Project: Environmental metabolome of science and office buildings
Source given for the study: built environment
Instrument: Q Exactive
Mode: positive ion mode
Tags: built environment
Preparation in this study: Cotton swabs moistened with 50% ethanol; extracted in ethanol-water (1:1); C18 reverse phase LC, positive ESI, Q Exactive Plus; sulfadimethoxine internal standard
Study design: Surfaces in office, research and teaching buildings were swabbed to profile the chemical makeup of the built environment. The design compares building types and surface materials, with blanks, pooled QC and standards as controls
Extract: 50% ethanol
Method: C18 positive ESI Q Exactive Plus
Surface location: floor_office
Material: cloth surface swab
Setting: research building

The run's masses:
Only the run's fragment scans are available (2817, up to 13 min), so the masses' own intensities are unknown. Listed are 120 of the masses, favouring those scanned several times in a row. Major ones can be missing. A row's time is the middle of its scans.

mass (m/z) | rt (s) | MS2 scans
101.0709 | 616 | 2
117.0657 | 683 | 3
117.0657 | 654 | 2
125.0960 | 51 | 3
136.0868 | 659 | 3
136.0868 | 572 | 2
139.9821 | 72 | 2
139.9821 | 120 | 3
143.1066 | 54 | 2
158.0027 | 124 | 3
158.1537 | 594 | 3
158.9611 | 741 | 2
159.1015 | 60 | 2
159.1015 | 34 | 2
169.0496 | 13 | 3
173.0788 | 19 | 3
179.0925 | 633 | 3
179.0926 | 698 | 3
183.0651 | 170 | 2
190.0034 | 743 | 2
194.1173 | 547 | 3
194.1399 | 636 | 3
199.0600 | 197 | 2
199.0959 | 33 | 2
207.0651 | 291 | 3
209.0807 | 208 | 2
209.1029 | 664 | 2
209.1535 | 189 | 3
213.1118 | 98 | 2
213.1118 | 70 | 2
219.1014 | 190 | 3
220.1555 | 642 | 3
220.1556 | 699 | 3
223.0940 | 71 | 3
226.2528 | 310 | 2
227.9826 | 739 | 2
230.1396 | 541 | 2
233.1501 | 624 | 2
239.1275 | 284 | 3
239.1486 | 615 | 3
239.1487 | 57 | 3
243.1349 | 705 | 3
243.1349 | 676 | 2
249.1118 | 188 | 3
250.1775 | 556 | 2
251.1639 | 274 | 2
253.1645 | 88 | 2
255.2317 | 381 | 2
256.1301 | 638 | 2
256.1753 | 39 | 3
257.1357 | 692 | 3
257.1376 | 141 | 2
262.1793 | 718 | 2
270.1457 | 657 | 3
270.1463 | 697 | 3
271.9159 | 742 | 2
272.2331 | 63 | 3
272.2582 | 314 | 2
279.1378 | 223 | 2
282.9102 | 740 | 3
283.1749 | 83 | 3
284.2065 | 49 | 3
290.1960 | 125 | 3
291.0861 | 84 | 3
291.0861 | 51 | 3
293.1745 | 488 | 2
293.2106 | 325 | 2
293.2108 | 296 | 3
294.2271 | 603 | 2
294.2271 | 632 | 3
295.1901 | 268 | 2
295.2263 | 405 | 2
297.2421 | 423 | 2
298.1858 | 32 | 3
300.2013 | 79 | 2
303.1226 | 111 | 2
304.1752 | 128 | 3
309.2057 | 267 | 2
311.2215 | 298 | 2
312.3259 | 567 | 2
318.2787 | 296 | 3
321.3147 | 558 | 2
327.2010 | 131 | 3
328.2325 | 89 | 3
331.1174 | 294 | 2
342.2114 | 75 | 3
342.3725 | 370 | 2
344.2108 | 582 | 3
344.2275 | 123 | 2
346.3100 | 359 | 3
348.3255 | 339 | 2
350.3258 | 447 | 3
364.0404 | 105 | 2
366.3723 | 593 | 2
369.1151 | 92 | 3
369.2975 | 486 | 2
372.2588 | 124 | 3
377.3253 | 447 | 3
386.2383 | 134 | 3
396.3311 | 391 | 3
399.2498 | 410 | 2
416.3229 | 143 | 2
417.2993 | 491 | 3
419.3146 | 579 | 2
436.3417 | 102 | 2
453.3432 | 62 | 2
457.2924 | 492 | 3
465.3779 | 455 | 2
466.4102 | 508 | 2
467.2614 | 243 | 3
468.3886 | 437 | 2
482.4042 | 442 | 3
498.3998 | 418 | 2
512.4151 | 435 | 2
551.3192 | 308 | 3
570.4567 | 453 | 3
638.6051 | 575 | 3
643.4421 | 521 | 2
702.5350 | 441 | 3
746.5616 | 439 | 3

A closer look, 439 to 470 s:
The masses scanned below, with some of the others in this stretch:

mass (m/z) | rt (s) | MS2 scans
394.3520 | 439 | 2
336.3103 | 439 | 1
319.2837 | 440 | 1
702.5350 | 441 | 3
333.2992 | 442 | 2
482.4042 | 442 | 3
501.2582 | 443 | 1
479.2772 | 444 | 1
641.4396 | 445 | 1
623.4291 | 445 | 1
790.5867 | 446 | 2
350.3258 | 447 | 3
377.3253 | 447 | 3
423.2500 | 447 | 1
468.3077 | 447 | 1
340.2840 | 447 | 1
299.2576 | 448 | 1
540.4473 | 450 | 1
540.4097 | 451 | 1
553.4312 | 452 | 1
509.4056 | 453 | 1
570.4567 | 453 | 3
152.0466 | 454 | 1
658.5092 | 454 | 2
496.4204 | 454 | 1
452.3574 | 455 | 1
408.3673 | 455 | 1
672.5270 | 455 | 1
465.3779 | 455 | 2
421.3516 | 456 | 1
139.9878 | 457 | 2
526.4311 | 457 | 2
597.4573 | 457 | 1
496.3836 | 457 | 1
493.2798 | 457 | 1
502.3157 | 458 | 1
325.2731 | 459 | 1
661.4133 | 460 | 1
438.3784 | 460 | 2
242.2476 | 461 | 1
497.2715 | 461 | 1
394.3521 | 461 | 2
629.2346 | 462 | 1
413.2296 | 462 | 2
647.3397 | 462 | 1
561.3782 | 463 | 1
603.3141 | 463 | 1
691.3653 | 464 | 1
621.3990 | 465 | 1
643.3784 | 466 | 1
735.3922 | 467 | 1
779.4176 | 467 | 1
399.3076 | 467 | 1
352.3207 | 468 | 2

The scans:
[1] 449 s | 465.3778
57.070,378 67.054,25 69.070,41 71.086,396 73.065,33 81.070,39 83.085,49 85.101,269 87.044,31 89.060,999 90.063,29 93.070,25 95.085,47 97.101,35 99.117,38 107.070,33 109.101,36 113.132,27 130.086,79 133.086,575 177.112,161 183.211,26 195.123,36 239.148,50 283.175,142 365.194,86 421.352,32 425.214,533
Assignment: Likely formula C25H52O7 ([M+H]+, ion C25H53O7+). Estimated probability 0.93.
Peak formulas, by exact mass:
  283.175 = C12H27O7+
  239.148 = C10H23O6+
  95.085 = C7H11+
  85.101 = C6H13+
  83.085 = C6H11+
  71.086 = C5H11+
  69.070 = C5H9+
  57.070 = C4H9+
Structure candidates for C25H52O7 [M+H]+, most likely first:
  CCCCCCCCCCCCCOCCOCCOCCOCCOCCOCCO: 29%
  CC(C)CCCCCCCCCCOCCOCCOCCOCCOCCOCCO: 4%
  something else: 67%

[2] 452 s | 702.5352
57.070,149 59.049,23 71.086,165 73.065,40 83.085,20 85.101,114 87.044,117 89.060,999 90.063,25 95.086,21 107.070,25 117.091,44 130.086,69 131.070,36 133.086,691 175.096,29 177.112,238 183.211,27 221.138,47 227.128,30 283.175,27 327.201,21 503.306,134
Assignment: Likely formula C35H72O12 ([M+NH4]+, ion C35H76NO12+). Estimated probability 0.94.
Peak formulas, by exact mass:
  503.306 = C22H47O12+
  221.138 = C10H21O5+
  177.112 = C8H17O4+
  133.086 = C6H13O3+
  117.091 = C6H13O2+
  89.060 = C4H9O2+
  87.044 = C4H7O2+
  85.101 = C6H13+
  71.086 = C5H11+
  57.070 = C4H9+

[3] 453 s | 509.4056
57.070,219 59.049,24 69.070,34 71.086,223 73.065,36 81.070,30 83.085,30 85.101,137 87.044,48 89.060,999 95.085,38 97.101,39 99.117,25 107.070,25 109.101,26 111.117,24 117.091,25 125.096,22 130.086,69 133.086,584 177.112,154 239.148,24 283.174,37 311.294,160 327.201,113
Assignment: Likely formula C27H56O8 ([M+H]+, ion C27H57O8+). Estimated probability 0.97.
Peak formulas, by exact mass:
  327.201 = C14H31O8+
  87.044 = C4H7O2+
  85.101 = C6H13+
  71.086 = C5H11+
  57.070 = C4H9+

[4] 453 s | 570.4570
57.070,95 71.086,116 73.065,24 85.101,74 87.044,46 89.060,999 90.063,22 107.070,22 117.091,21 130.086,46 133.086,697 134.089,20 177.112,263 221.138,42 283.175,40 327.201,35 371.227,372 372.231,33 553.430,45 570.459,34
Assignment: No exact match. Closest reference: Polidocanol, CCCCCCCCCCCCOCCOCCOCCOCCOCCOCCOCCOCCOCCO ([M+NH4]+ 600.4681), shifted by -30.0106 (-CH2O). 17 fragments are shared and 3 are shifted. Formula C29H60O9, [M+NH4]+. Treat the relationship as a lead only.
Peak formulas, by exact mass:
  570.459 = precursor
  553.430 = C29H61O9+
  371.227 = C16H35O9+
  327.201 = C14H31O8+
  283.175 = C12H27O7+
  221.138 = C10H21O5+
  177.112 = C8H17O4+
  133.086 = C6H13O3+
  117.091 = C6H13O2+
  107.070 = C4H11O3+
  89.060 = C4H9O2+
  87.044 = C4H7O2+
  85.101 = C6H13+
  73.065 = C4H9O+
  71.086 = C5H11+
  57.070 = C4H9+

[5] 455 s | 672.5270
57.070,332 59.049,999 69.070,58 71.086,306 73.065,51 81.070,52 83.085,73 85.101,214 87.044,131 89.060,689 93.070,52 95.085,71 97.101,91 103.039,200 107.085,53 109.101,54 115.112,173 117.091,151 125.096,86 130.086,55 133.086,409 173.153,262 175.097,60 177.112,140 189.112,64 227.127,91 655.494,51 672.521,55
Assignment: Likely formula C34H70O11 ([M+NH4]+, ion C34H74NO11+). Estimated probability 0.97.
Peak formulas, by exact mass:
  672.521 = precursor
  227.127 = C12H19O4+
  189.112 = C9H17O4+
  177.112 = C8H17O4+
  175.097 = C8H15O4+
  173.153 = C10H21O2+
  133.086 = C6H13O3+
  125.096 = C8H13O+
  117.091 = C6H13O2+
  115.112 = C7H15O+
  109.101 = C8H13+
  107.085 = C8H11+
  103.039 = C4H7O3+
  97.101 = C7H13+
  95.085 = C7H11+
  93.070 = C7H9+
  89.060 = C4H9O2+
  87.044 = C4H7O2+
  85.101 = C6H13+
  83.085 = C6H11+
  81.070 = C6H9+
  73.065 = C4H9O+
  71.086 = C5H11+
  69.070 = C5H9+
  59.049 = C3H7O+
  57.070 = C4H9+
Structure candidates for C34H70O11 [M+NH4]+, most likely first:
  CCCCCCCCCCOCC(C)OCC(C)OCC(C)OCC(C)OCCOCCOCCOCCOCCOCCO (in silico): 4%
  CCCCCCCCCCCOCC(C)OCC(C)OCC(C)OCCOCCOCCOCCOCCOCCOCCO: 3%
  CCCCCCCCCCCCCCOCCOCCOCCOCCOCCOCCOCCOCCOCCOCCO: 3%
  CCCCCCCCCCCCOCC(C)OCC(C)OCCOCCOCCOCCOCCOCCOCCOCCO (in silico): 3%
  something else: 87%

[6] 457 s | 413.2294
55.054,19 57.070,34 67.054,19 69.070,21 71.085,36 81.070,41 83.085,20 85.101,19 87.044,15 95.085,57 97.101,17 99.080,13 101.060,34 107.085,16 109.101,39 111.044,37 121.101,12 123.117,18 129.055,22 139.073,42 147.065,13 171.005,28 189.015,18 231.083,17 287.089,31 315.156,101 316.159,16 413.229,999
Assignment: Likely formula C23H34O5 ([M+Na]+, ion C23H34NaO5+). Estimated probability 0.77.
Peak formulas, by exact mass:
  413.229 = precursor
  315.156 = C17H24NaO4+
  287.089 = C14H16NaO5+
  189.015 = C8H6NaO4+
  147.065 = C6H11O4+
  139.073 = C6H12NaO2+
  129.055 = C6H9O3+
  123.117 = C9H15+
  121.101 = C9H13+
  111.044 = C6H7O2+
  109.101 = C8H13+
  107.085 = C8H11+
  101.060 = C5H9O2+
  99.080 = C6H11O+
  97.101 = C7H13+
  95.085 = C7H11+
  87.044 = C4H7O2+
  85.101 = C6H13+
  83.085 = C6H11+
  81.070 = C6H9+
  71.085 = C5H11+
  69.070 = C5H9+
  67.054 = C5H7+
  57.070 = C4H9+
  55.054 = C4H7+

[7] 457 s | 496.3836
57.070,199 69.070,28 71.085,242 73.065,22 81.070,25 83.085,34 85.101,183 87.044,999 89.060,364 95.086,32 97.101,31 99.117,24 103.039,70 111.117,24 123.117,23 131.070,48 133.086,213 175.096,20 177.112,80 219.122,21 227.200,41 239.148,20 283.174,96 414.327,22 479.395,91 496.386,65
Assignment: [M+NH4]+ of C25H50O8; a weak lead is CCCCCCCCCCCCCOCCOCCOCCOCCOCCOCC(=O)O or something close to it. Estimated probability 0.54. Class: Carboxylic acids and derivatives.
Peak formulas, by exact mass:
  496.386 = precursor
  283.174 = C12H27O7+
  227.200 = C14H27O2+
  177.112 = C8H17O4+
  133.086 = C6H13O3+
  131.070 = C6H11O3+
  103.039 = C4H7O3+
  89.060 = C4H9O2+
  87.044 = C4H7O2+
  85.101 = C6H13+
  71.085 = C5H11+
  57.070 = C4H9+

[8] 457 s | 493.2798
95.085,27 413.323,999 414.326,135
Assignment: Likely formula C22H46O8S ([M+Na]+, ion C22H46NaO8S+). Estimated probability 0.93.
Peak formulas, by exact mass:
  413.323 = C22H46NaO5+

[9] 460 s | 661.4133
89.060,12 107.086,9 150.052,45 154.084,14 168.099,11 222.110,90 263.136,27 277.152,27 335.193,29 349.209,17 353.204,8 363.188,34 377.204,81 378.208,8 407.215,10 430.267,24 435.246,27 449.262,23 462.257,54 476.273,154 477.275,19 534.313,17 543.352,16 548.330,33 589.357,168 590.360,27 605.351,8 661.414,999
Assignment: Likely formula C33H58N4O8 ([M+Na]+, ion C33H58N4NaO8+). Estimated probability 0.86.
Peak formulas, by exact mass:
  661.414 = precursor
  605.351 = C29H50N4NaO8+
  589.357 = C29H50N4NaO7+
  548.330 = C27H47N3NaO7+
  543.352 = C28H48N4NaO5+
  534.313 = C26H45N3NaO7+
  476.273 = C23H39N3NaO6+
  462.257 = C22H37N3NaO6+
  449.262 = C22H38N2NaO6+
  435.246 = C21H36N2NaO6+
  430.267 = C22H37N3NaO4+
  407.215 = C19H32N2NaO6+
  377.204 = C18H30N2NaO5+
  363.188 = C17H28N2NaO5+
  353.204 = C16H30N2NaO5+
  349.209 = C17H30N2NaO4+
  335.193 = C16H28N2NaO4+
  277.152 = C13H22N2NaO3+
  263.136 = C12H20N2NaO3+
  222.110 = C10H17NNaO3+
  168.099 = C7H15NNaO2+
  154.084 = C6H13NNaO2+
  150.052 = C6H9NNaO2+
  107.086 = C8H11+
Structure candidates for C33H58N4O8 [M+Na]+, most likely first:
  Sporidesmolide-I, CC(C)CC1N=C(O)C(C(C)C)N=C(O)C(C(C)C)OC(=O)C(CC(C)C)N(C)C(=O)C(C(C)C)N=C(O)C(C(C)C)OC1=O: 16%
  CC(C)CC1NC(=O)C(C(C)C)NC(=O)CC(C)COC(=O)C(CC(C)C)N(C)C(=O)C(C(C)C)NC(=O)C(C(C)C)OC1=O: 14%
  something else: 70%

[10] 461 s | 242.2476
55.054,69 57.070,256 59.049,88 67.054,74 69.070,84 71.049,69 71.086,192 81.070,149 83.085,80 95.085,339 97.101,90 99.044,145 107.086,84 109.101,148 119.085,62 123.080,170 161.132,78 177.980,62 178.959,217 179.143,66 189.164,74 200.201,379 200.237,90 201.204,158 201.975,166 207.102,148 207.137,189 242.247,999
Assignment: Likely formula C15H31NO ([M+H]+, ion C15H32NO+). Estimated probability 0.82.
Peak formulas, by exact mass:
  242.247 = precursor
  200.237 = C13H30N+
  200.201 = C12H26NO+
  109.101 = C8H13+
  107.086 = C8H11+
  97.101 = C7H13+
  95.085 = C7H11+
  83.085 = C6H11+
  81.070 = C6H9+
  71.086 = C5H11+
  71.049 = C4H7O+
  69.070 = C5H9+
  67.054 = C5H7+
  59.049 = C3H7O+
  57.070 = C4H9+
  55.054 = C4H7+

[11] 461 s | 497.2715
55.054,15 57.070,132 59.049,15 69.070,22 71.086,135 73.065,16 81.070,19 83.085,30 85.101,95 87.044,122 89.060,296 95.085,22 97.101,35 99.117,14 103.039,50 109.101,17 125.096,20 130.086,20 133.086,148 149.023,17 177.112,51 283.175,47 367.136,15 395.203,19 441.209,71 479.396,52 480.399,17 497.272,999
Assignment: Likely formula C24H42O9 ([M+Na]+, ion C24H42NaO9+). This scan alone may not settle the call. Estimated probability 0.86.
Peak formulas, by exact mass:
  497.272 = precursor
  441.209 = C20H34NaO9+
  395.203 = C19H32NaO7+
  367.136 = C16H24NaO8+
  283.175 = C12H27O7+
  177.112 = C8H17O4+
  149.023 = C8H5O3+
  133.086 = C6H13O3+
  125.096 = C8H13O+
  109.101 = C8H13+
  103.039 = C4H7O3+
  99.117 = C7H15+
  97.101 = C7H13+
  95.085 = C7H11+
  89.060 = C4H9O2+
  87.044 = C4H7O2+
  85.101 = C6H13+
  83.085 = C6H11+
  81.070 = C6H9+
  73.065 = C4H9O+
  71.086 = C5H11+
  69.070 = C5H9+
  59.049 = C3H7O+
  57.070 = C4H9+
  55.054 = C4H7+

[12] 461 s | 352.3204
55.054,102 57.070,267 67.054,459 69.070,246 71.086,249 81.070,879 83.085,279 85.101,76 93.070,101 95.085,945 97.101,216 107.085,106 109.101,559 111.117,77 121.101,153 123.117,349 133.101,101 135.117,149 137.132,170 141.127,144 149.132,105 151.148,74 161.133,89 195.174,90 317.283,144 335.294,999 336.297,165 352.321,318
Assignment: A weak lead: FA 22:3, C22H38O2, [M+NH4]+. Estimated probability 0.51.
Peak formulas, by exact mass:
  352.321 = precursor
  335.294 = C22H39O2+
  317.283 = C22H37O+
  195.174 = C13H23O+
  161.133 = C12H17+
  151.148 = C11H19+
  149.132 = C11H17+
  141.127 = C9H17O+
  137.132 = C10H17+
  135.117 = C10H15+
  133.101 = C10H13+
  123.117 = C9H15+
  121.101 = C9H13+
  111.117 = C8H15+
  109.101 = C8H13+
  107.085 = C8H11+
  97.101 = C7H13+
  95.085 = C7H11+
  93.070 = C7H9+
  85.101 = C6H13+
  83.085 = C6H11+
  81.070 = C6H9+
  71.086 = C5H11+
  69.070 = C5H9+
  67.054 = C5H7+
  57.070 = C4H9+
  55.054 = C4H7+

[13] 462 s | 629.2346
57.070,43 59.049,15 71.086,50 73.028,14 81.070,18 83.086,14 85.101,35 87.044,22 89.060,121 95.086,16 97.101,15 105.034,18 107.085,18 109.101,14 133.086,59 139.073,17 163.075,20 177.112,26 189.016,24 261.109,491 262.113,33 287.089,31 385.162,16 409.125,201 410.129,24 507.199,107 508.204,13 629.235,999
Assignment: Likely formula C34H38O10 ([M+Na]+, ion C34H38NaO10+). Estimated probability 0.82.
Peak formulas, by exact mass:
  629.235 = precursor
  507.199 = C27H32NaO8+
  409.125 = C21H22NaO7+
  287.089 = C14H16NaO5+
  261.109 = C13H18NaO4+
  189.016 = C8H6NaO4+
  163.075 = C10H11O2+
  87.044 = C4H7O2+
  85.101 = C6H13+
  71.086 = C5H11+
  57.070 = C4H9+

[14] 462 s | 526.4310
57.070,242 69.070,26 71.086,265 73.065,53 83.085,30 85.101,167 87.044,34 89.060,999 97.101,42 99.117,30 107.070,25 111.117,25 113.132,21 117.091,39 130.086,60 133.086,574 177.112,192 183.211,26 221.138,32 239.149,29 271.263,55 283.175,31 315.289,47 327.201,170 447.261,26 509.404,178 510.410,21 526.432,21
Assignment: Comes out with scan 3, and the two masses fit one molecule, C27H56O8, as [M+H]+ there and [M+NH4]+ here. [M+NH4]+ of C27H56O8; a weak lead is CCCCCCCCCCCCCOCCOCCOCCOCCOCCOCCOCCO or something close to it. Estimated probability 0.68.
Peak formulas, by exact mass:
  526.432 = precursor
  509.404 = C27H57O8+
  327.201 = C14H31O8+
  271.263 = C17H35O2+
  97.101 = C7H13+
  85.101 = C6H13+
  73.065 = C4H9O+
  71.086 = C5H11+
  57.070 = C4H9+

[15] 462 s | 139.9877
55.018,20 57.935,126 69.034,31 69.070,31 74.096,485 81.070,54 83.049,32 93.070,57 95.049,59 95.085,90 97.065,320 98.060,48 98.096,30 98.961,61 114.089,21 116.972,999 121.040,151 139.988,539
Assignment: Likely inorganic or metal-containing ion. This scan alone may not settle the call. Estimated probability 0.78.

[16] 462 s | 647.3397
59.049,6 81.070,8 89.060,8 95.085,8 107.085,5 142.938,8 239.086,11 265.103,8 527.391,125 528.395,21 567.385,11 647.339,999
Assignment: Low-mass fragments fit 95.085 C7H11+, 89.060 C4H9O2+, 81.070 C6H9+, 59.049 C3H7O+.

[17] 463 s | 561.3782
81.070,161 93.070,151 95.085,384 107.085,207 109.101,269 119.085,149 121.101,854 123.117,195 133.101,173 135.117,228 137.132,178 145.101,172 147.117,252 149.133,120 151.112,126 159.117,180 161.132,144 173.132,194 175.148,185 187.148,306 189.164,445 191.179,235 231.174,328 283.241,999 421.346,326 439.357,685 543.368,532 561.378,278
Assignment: The ion is C33H53O7+. Estimated probability 0.93.
Peak formulas, by exact mass:
  561.378 = precursor
  543.368 = C33H51O6+
  439.357 = C30H47O2+
  421.346 = C30H45O+
  283.241 = C21H31+
  231.174 = C16H23O+
  191.179 = C14H23+
  189.164 = C14H21+
  187.148 = C14H19+
  175.148 = C13H19+
  173.132 = C13H17+
  161.132 = C12H17+
  159.117 = C12H15+
  151.112 = C10H15O+
  149.133 = C11H17+
  147.117 = C11H15+
  145.101 = C11H13+
  137.132 = C10H17+
  135.117 = C10H15+
  133.101 = C10H13+
  123.117 = C9H15+
  121.101 = C9H13+
  119.085 = C9H11+
  109.101 = C8H13+
  107.085 = C8H11+
  95.085 = C7H11+
  93.070 = C7H9+
  81.070 = C6H9+

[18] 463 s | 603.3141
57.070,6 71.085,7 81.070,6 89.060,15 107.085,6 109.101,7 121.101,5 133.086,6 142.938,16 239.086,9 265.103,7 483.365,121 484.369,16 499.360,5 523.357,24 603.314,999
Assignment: Losses from the precursor: SO3 to 523.357. Low-mass fragments fit 109.101 C8H13+, 89.060 C4H9O2+, 71.085 C5H11+.

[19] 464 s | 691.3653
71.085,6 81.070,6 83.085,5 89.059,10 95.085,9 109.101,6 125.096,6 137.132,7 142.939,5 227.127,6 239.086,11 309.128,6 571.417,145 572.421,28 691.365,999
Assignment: Low-mass fragments fit 95.085 C7H11+, 89.059 C4H9O2+.

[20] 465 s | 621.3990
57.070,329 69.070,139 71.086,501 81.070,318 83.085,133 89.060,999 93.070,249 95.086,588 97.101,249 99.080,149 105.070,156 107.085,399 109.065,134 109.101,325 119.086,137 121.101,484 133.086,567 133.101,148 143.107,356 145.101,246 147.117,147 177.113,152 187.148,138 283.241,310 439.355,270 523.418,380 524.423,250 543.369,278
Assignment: Likely formula C35H56O9 ([M+H]+, ion C35H57O9+). Estimated probability 0.93. Class: Prenol lipids.
Peak formulas, by exact mass:
  543.369 = C33H51O6+
  283.241 = C21H31+
  187.148 = C14H19+
  147.117 = C11H15+
  145.101 = C11H13+
  143.107 = C8H15O2+
  133.101 = C10H13+
  121.101 = C9H13+
  119.086 = C9H11+
  109.101 = C8H13+
  109.065 = C7H9O+
  107.085 = C8H11+
  105.070 = C8H9+
  99.080 = C6H11O+
  97.101 = C7H13+
  95.086 = C7H11+
  93.070 = C7H9+
  83.085 = C6H11+
  81.070 = C6H9+
  71.086 = C5H11+
  69.070 = C5H9+
  57.070 = C4H9+
Structure candidates for C35H56O9 [M+H]+, most likely first:
  CC(=O)OC1CC2C3(C)CCC(OC(=O)CC(=O)O)C(C)(C)C3CCC2(C)C2(C)CCC(O)(C3(C)CCC(C(C)(C)O)O3)C12: 12%
  C=C(C)C(O)CCC(C)(O)C1(O)CCC2(C)C1C(OC(C)=O)CC1C3(C)CCC(OC(=O)CC(=O)O)C(C)(C)C3CCC12C: 7%
  something else: 81%

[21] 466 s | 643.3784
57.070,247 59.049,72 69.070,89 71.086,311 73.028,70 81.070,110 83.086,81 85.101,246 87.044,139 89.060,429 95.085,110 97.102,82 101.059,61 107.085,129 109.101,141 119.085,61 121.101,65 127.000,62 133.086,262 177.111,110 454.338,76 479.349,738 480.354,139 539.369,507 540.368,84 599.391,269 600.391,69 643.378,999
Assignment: Appears at about the same time as scan 20, and together they fit one molecule, C35H56O9, as [M+H]+ there and [M+Na]+ here. [M+Na]+ of C35H56O9; a weak lead is C=C(C)C(O)CCC(C)(O)C1(O)CCC2(C)C1C(OC(C)=O)CC1C3(C)CCC(OC(=O)CC(=O)O)C(C)(C)C3CCC12C or something close to it. Another ion of the same compound would help confirm this. Estimated probability 0.57.
Peak formulas, by exact mass:
  643.378 = precursor
  599.391 = C34H56NaO7+
  539.369 = C32H52NaO5+
  479.349 = C30H48NaO3+
  127.000 = C3H4NaO4+
  121.101 = C9H13+
  119.085 = C9H11+
  109.101 = C8H13+
  107.085 = C8H11+
  101.059 = C5H9O2+
  97.102 = C7H13+
  95.085 = C7H11+
  87.044 = C4H7O2+
  85.101 = C6H13+
  83.086 = C6H11+
  81.070 = C6H9+
  73.028 = C3H5O2+
  71.086 = C5H11+
  69.070 = C5H9+
  59.049 = C3H7O+
  57.070 = C4H9+

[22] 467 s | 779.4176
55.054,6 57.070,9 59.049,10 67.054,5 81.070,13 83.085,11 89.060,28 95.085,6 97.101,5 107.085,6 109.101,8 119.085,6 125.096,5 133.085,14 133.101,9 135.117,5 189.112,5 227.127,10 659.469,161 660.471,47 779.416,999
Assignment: Low-mass fragments fit 133.101 C10H13+, 133.085 C6H13O3+, 109.101 C8H13+, 89.060 C4H9O2+, 83.085 C6H11+, 81.070 C6H9+, 59.049 C3H7O+, 57.070 C4H9+. Often a marker: 89.060 (polyethylene glycol unit); isomers are possible.

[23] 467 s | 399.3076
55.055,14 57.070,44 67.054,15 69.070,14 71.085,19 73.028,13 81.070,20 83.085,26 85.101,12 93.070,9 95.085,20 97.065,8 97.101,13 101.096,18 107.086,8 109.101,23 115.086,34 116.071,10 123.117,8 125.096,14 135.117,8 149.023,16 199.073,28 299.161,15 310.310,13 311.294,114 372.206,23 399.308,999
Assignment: Likely formula C21H44O5 ([M+Na]+, ion C21H44NaO5+). Another ion of the same compound would help confirm this. Estimated probability 0.87.
Peak formulas, by exact mass:
  399.308 = precursor
  311.294 = C20H39O2+
  135.117 = C10H15+
  125.096 = C8H13O+
  123.117 = C9H15+
  109.101 = C8H13+
  107.086 = C8H11+
  101.096 = C6H13O+
  97.101 = C7H13+
  97.065 = C6H9O+
  95.085 = C7H11+
  93.070 = C7H9+
  85.101 = C6H13+
  83.085 = C6H11+
  81.070 = C6H9+
  73.028 = C3H5O2+
  71.085 = C5H11+
  69.070 = C5H9+
  67.054 = C5H7+
  57.070 = C4H9+
  55.055 = C4H7+

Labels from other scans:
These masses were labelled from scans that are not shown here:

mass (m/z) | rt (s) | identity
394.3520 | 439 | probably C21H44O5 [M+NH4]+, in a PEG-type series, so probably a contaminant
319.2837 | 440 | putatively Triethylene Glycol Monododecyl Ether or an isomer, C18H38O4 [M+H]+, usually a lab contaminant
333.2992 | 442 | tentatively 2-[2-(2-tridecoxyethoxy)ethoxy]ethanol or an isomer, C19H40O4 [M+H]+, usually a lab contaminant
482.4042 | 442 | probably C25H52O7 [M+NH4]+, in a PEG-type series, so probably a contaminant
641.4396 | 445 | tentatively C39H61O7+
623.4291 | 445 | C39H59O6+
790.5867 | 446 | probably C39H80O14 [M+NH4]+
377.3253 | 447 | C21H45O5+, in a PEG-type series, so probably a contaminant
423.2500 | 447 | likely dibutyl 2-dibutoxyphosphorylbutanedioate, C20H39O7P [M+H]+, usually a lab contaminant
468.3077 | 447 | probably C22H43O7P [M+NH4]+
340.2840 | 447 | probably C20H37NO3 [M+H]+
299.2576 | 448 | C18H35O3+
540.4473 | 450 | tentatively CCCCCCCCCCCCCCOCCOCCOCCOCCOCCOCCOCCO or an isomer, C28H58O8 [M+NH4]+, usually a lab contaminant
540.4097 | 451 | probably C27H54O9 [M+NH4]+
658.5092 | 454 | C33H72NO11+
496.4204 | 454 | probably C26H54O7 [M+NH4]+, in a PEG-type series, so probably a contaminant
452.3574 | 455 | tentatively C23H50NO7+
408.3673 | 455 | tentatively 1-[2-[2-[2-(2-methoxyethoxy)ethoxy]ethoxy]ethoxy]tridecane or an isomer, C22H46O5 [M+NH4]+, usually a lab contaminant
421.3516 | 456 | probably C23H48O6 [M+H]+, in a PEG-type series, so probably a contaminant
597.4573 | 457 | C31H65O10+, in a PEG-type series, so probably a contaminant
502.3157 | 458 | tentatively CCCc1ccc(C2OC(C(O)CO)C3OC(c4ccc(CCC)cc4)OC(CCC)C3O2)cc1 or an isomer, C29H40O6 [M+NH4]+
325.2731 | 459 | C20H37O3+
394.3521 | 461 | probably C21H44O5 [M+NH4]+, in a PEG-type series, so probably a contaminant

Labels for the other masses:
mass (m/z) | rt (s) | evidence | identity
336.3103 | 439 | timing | probably [M+NH4]+ of the molecule that gives 319.2837 (putatively Triethylene Glycol Monododecyl Ether or an isomer), usually a lab contaminant
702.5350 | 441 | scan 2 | probably C35H72O12 [M+NH4]+
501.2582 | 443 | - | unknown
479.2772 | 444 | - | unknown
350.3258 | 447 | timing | probably [M+NH4]+ of the molecule that gives 333.2992 (tentatively 2-[2-(2-tridecoxyethoxy)ethoxy]ethanol or an isomer), usually a lab contaminant
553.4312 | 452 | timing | probably [M+H]+ of the molecule that gives 570.4567 (C29H60O9), in a PEG-type series, so probably a contaminant
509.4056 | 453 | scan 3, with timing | probably [M+H]+ of the molecule that gives 526.4311 (tentatively CCCCCCCCCCCCCOCCOCCOCCOCCOCCOCCOCCO or an isomer), usually a lab contaminant
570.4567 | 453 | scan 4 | probably C29H60O9 [M+NH4]+, in a PEG-type series, so probably a contaminant
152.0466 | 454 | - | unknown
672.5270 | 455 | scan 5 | probably C34H70O11 [M+NH4]+, in a PEG-type series, so probably a contaminant
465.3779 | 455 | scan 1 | probably C25H52O7 [M+H]+, in a PEG-type series, so probably a contaminant
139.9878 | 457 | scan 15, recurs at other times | probably an inorganic or metal-containing ion (perhaps background, or a peak's tail)
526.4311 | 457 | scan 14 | tentatively CCCCCCCCCCCCCOCCOCCOCCOCCOCCOCCOCCO or an isomer, C27H56O8 [M+NH4]+, usually a lab contaminant
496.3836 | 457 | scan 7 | tentatively CCCCCCCCCCCCCOCCOCCOCCOCCOCCOCC(=O)O or an isomer, C25H50O8 [M+NH4]+, usually a lab contaminant
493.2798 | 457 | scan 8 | probably C22H46O8S [M+Na]+
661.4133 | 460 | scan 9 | probably C33H58N4O8 [M+Na]+
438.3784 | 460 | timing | probably [M+NH4]+ of the molecule that gives 421.3516 (C23H48O6), in a PEG-type series, so probably a contaminant
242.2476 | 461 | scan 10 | probably C15H31NO [M+H]+
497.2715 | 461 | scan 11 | probably C24H42O9 [M+Na]+
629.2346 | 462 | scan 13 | probably C34H38O10 [M+Na]+
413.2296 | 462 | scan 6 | probably C23H34O5 [M+Na]+
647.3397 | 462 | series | probably an ethoxylated polymer, in a series 44.026 Da apart in neutral mass
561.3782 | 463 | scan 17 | C33H53O7+
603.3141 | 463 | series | probably an ethoxylated polymer, in a series 44.026 Da apart in neutral mass
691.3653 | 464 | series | probably an ethoxylated polymer, in a series 44.026 Da apart in neutral mass
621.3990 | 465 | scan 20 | probably C35H56O9 [M+H]+
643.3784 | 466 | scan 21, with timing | probably [M+Na]+ of the molecule that gives 621.3990 (C35H56O9)
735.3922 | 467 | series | probably an ethoxylated polymer, in a series 44.026 Da apart in neutral mass
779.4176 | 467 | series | probably an ethoxylated polymer, in a series 44.026 Da apart in neutral mass
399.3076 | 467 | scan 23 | probably C21H44O5 [M+Na]+
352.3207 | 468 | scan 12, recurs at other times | tentatively FA 22:3, C22H38O2 [M+NH4]+ (perhaps background, or a peak's tail)

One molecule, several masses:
- At 440 s, 2 masses probably come from one molecule, putatively Triethylene Glycol Monododecyl Ether or an isomer (C18H38O4), usually a lab contaminant: 319.2837 [M+H]+ and 336.3103 [M+NH4]+.
- At 442 s, 2 masses probably come from one molecule, tentatively 2-[2-(2-tridecoxyethoxy)ethoxy]ethanol or an isomer (C19H40O4), usually a lab contaminant: 333.2992 [M+H]+ and 350.3258 [M+NH4]+.
- At 453 s, 2 masses probably come from one molecule, C29H60O9, in a PEG-type series, so probably a contaminant: 570.4567 [M+NH4]+ and 553.4312 [M+H]+.
- At 456 s, 2 masses probably come from one molecule, C23H48O6, in a PEG-type series, so probably a contaminant: 421.3516 [M+H]+ and 438.3784 [M+NH4]+.
- At 457 s, 2 masses probably come from one molecule, tentatively CCCCCCCCCCCCCOCCOCCOCCOCCOCCOCCOCCO or an isomer (C27H56O8), usually a lab contaminant: 526.4311 [M+NH4]+ and 509.4056 [M+H]+.
- At 465 s, 2 masses probably come from one molecule, C35H56O9: 621.3990 [M+H]+ and 643.3784 [M+Na]+.